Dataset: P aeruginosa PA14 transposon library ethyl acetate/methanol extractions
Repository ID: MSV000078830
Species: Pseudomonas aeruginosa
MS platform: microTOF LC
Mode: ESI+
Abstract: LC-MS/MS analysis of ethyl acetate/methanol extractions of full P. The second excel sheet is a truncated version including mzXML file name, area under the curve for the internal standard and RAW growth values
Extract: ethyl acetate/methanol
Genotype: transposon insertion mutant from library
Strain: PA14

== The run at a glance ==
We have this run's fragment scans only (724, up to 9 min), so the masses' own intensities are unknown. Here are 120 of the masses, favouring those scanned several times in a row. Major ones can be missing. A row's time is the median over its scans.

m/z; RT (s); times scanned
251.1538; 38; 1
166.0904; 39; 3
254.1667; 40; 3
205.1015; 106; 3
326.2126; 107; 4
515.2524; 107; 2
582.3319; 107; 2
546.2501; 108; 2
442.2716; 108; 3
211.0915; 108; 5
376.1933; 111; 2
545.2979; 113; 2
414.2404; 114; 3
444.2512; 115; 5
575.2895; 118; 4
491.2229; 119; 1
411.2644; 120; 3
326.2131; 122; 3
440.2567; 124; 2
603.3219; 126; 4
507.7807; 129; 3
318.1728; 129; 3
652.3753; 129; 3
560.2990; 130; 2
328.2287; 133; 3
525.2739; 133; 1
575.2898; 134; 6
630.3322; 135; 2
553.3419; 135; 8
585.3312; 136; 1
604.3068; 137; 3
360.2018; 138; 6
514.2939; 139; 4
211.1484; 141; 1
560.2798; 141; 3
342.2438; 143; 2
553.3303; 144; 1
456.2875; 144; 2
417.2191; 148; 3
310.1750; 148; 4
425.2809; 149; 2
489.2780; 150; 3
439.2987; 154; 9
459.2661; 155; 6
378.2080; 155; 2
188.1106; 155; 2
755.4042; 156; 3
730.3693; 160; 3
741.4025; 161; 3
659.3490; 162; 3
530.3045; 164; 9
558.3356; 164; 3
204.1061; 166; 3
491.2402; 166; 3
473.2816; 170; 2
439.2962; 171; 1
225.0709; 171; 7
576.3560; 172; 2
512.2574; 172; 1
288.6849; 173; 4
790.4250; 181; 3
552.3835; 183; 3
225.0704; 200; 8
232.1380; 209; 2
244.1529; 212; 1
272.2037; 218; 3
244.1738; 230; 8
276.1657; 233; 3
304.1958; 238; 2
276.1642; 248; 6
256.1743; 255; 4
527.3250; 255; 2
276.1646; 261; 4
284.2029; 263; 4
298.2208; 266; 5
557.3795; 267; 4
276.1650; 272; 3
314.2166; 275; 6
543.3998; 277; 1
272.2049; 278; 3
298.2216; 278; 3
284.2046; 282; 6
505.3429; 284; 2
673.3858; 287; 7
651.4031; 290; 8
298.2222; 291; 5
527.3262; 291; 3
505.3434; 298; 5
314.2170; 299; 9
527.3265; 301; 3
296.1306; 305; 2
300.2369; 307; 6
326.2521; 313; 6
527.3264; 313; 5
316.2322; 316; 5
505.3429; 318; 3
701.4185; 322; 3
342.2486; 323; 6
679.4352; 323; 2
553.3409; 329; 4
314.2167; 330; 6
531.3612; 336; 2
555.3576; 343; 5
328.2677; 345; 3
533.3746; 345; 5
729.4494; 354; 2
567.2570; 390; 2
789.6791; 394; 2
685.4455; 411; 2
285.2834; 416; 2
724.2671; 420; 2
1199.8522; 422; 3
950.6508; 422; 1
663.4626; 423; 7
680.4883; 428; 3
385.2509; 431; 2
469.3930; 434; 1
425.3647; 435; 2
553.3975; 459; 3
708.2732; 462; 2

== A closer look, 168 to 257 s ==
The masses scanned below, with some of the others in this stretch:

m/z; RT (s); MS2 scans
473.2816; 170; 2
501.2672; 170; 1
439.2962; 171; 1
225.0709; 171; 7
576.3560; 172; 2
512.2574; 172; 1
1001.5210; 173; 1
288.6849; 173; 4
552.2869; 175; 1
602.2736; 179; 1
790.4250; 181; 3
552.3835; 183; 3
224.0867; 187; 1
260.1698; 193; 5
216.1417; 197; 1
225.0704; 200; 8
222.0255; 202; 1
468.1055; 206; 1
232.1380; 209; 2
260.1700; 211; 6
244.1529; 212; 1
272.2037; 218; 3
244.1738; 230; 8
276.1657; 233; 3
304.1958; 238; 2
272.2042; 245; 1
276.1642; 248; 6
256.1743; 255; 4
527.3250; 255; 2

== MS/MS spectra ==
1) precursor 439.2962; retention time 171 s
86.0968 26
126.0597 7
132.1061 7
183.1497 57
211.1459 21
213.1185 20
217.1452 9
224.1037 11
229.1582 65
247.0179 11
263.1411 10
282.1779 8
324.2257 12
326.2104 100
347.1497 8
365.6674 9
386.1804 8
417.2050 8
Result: Likely formula C22H38N4O5 ([M+H]+, ion C22H39N4O5+). A better scan would help confirm this.
Annotated peaks:
324.2257 = C17H30N3O3+ (C5H9NO2 lost)
282.1779 = C14H24N3O3+ (C8H15NO2 lost)
229.1582 = C16H21O+
224.1037 = C10H14N3O3+
213.1185 = C5H17N4O5+
183.1497 = C10H19N2O+
86.0968 = C5H12N+

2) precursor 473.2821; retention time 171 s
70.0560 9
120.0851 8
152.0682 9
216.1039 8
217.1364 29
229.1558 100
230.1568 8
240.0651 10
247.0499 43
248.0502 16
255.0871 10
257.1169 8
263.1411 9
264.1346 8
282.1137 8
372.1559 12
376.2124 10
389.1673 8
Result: Best ion formula, uncertain: C25H37N4O5+. A better scan would help confirm this.
Ranked candidates for C25H36N4O5 [M+H]+:
CCC(C)C(NC(=O)C1CCCN1C(=O)C(Cc1ccccc1)NC(=O)C1CCCN1)C(=O)O (in silico), p=0.12
other, p=0.88
Annotated peaks:
376.2124 = C21H30NO5+ (C4H7N3 lost)
372.1559 = C19H22N3O5+ (C6H15N lost)
282.1137 = C17H16NO3+ (C8H21N3O2 lost)
264.1346 = C13H18N3O3+
257.1169 = C16H17O3+
255.0871 = C13H11N4O2+
240.0651 = C14H10NO3+
229.1558 = C11H21N2O3+
216.1039 = C13H14NO2+

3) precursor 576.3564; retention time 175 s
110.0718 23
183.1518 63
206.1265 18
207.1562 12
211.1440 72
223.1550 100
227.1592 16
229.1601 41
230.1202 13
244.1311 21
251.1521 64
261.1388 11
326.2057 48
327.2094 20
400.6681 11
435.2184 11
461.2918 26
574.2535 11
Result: Likely formula C28H45N7O6 ([M+H]+, ion C28H46N7O6+). A better scan would help confirm this.
Annotated peaks:
261.1388 = C18H17N2+
229.1601 = C16H21O+
227.1592 = C9H19N6O+
211.1440 = C11H19N2O2+
207.1562 = C6H19N6O2+
110.0718 = C5H8N3+

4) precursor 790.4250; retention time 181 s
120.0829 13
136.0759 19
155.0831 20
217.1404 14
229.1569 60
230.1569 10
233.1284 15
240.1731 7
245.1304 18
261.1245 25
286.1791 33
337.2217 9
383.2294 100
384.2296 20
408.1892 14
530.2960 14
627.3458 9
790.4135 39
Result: Likely CCC(C)C(NC(=O)C1CCCN1C(=O)CNC(=O)C1CCCN1C(=O)C(Cc1ccccc1)NC(=O)C1CCCN1C(=O)C(N)Cc1ccc(O)cc1)C(=O)O or a close isomer (C41H55N7O9, [M+H]+).
Annotated peaks:
790.4135 = C41H56N7O9+ (precursor)
233.1284 = C13H17N2O2+
217.1404 = C7H17N6O2+
155.0831 = C7H11N2O2+
136.0759 = C8H10NO+

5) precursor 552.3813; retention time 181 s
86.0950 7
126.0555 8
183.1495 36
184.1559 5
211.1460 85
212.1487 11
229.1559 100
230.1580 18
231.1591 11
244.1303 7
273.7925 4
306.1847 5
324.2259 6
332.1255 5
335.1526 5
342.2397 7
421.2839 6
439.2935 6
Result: Likely formula C28H49N5O6 ([M+H]+, ion C28H50N5O6+).
Ranked candidates for C28H49N5O6 [M+H]+:
CC(C)CC(N)C(=O)N1CCCC1C(=O)NC(CC(C)C)C(=O)N1CCCC1C(=O)NC(CC(C)C)C(=O)O, p=0.15
CCC(C)C(N)C(=O)N1CCCC1C(=O)NC(C(=O)N1CCCC1C(=O)NC(C(=O)O)C(C)CC)C(C)CC (in silico), p=0.03
other, p=0.82
Annotated peaks:
335.1526 = C18H23O6+
306.1847 = C16H24N3O3+
184.1559 = C8H18N5+
183.1495 = C10H19N2O+
126.0555 = C6H8NO2+
86.0950 = C5H12N+

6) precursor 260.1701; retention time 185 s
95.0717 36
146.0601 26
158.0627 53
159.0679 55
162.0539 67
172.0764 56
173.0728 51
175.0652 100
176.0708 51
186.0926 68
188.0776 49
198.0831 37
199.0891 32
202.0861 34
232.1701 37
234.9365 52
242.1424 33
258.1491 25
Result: Reads as calcium adduct ion (CaC15H26N+). A better scan would help confirm this.

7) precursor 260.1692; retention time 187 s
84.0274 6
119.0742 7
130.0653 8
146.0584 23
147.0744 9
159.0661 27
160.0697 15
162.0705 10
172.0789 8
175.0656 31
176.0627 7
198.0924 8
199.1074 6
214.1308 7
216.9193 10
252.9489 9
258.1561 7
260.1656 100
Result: Reads as calcium adduct ion (CaC15H26N+). A better scan would help confirm this.

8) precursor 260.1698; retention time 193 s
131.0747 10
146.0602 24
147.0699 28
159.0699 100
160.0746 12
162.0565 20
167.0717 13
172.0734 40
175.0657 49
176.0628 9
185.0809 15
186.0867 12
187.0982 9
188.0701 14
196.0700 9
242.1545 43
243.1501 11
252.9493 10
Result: Reads as calcium adduct ion (CaC15H26N+).

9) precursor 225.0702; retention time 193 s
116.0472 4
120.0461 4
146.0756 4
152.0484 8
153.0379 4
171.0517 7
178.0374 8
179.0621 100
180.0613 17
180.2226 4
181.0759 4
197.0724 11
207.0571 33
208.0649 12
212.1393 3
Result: Reads as calcium adduct ion (CaC9H15NO3+). A better scan would help confirm this.

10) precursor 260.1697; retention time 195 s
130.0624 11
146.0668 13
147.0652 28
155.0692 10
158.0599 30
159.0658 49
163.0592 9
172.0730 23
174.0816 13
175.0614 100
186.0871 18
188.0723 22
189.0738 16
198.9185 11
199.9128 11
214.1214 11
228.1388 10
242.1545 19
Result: Reads as calcium adduct ion (CaC15H26N+). A better scan would help confirm this.

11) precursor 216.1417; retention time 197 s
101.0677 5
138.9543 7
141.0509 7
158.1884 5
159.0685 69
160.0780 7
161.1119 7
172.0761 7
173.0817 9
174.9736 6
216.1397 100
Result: Tentatively Pseudane V, CCCCCc1cc(=O)c2ccccc2[nH]1 (C14H17NO, [M+H]+). Class: Quinolines and derivatives.
Ranked candidates for C14H17NO [M+H]+:
Pseudane V, CCCCCc1cc(=O)c2ccccc2[nH]1, p=0.51
2-isopentylquinoline-4-one, CC(C)CCc1cc(=O)c2ccccc2[nH]1, p=0.10
other, p=0.39
Annotated peaks:
216.1397 = C14H18NO+ (precursor)
172.0761 = C11H10NO+ (C3H8 lost)

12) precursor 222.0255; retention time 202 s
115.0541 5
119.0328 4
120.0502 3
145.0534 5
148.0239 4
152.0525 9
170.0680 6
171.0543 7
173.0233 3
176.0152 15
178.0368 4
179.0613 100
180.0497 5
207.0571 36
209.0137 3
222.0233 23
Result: Reads as calcium adduct ion (CaC9H12NOS+). A better scan would help confirm this.

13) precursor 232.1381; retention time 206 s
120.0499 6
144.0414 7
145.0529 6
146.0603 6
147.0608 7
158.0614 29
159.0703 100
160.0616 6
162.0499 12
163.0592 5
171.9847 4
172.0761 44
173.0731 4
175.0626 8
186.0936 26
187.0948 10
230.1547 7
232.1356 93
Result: Reads as calcium adduct ion (CaC13H22N+). A better scan would help confirm this.

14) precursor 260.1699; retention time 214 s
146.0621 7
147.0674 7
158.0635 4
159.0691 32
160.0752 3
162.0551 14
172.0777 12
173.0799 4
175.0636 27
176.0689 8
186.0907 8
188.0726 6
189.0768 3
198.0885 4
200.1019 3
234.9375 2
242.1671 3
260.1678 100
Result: Reads as calcium adduct ion (CaC15H26N+).

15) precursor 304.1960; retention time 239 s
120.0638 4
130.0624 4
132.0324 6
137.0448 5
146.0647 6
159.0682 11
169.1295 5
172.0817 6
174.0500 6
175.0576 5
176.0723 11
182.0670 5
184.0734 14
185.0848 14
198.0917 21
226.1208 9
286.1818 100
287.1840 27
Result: Best ion formula, uncertain: C18H26NO3+.
Annotated peaks:
286.1818 = C18H24NO2+ (H2O lost)
226.1208 = C15H16NO+
176.0723 = C10H10NO2+ (C8H16O lost)
120.0638 = C4H10NO3+ (C14H16 lost)

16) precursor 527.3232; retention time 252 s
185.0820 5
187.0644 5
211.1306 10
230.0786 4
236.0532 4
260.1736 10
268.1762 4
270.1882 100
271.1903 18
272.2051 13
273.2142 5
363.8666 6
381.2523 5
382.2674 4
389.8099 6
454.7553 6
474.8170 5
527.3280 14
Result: Best ion formula, uncertain: C26H48NaO9+. A better scan would help confirm this. Much of the strong signal is not assigned to this ion.

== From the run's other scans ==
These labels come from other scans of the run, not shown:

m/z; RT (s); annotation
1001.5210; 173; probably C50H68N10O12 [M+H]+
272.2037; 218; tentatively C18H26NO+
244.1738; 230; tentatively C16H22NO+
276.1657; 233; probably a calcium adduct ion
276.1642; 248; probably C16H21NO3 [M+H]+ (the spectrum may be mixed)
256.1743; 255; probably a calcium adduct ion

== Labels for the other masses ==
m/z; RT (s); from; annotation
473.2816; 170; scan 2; tentatively C25H37N4O5+
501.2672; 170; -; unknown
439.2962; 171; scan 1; probably C22H38N4O5 [M+H]+
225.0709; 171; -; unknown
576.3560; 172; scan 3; probably C28H45N7O6 [M+H]+
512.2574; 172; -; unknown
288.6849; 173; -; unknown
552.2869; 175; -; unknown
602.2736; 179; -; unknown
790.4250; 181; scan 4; likely CCC(C)C(NC(=O)C1CCCN1C(=O)CNC(=O)C1CCCN1C(=O)C(Cc1ccccc1)NC(=O)C1CCCN1C(=O)C(N)Cc1ccc(O)cc1)C(=O)O or an isomer, C41H55N7O9 [M+H]+
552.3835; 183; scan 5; probably C28H49N5O6 [M+H]+
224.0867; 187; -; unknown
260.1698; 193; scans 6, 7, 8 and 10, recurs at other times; probably a calcium adduct ion (perhaps background, or a peak's tail)
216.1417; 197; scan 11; tentatively Pseudane V, C14H17NO [M+H]+
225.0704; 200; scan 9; probably a calcium adduct ion
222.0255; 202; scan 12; probably a calcium adduct ion
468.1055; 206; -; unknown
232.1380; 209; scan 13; probably a calcium adduct ion
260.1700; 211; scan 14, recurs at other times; probably a calcium adduct ion (perhaps background, or a peak's tail)
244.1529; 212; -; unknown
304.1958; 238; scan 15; tentatively C18H26NO3+
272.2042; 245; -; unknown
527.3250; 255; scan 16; tentatively C26H48NaO9+ (the spectrum may be mixed)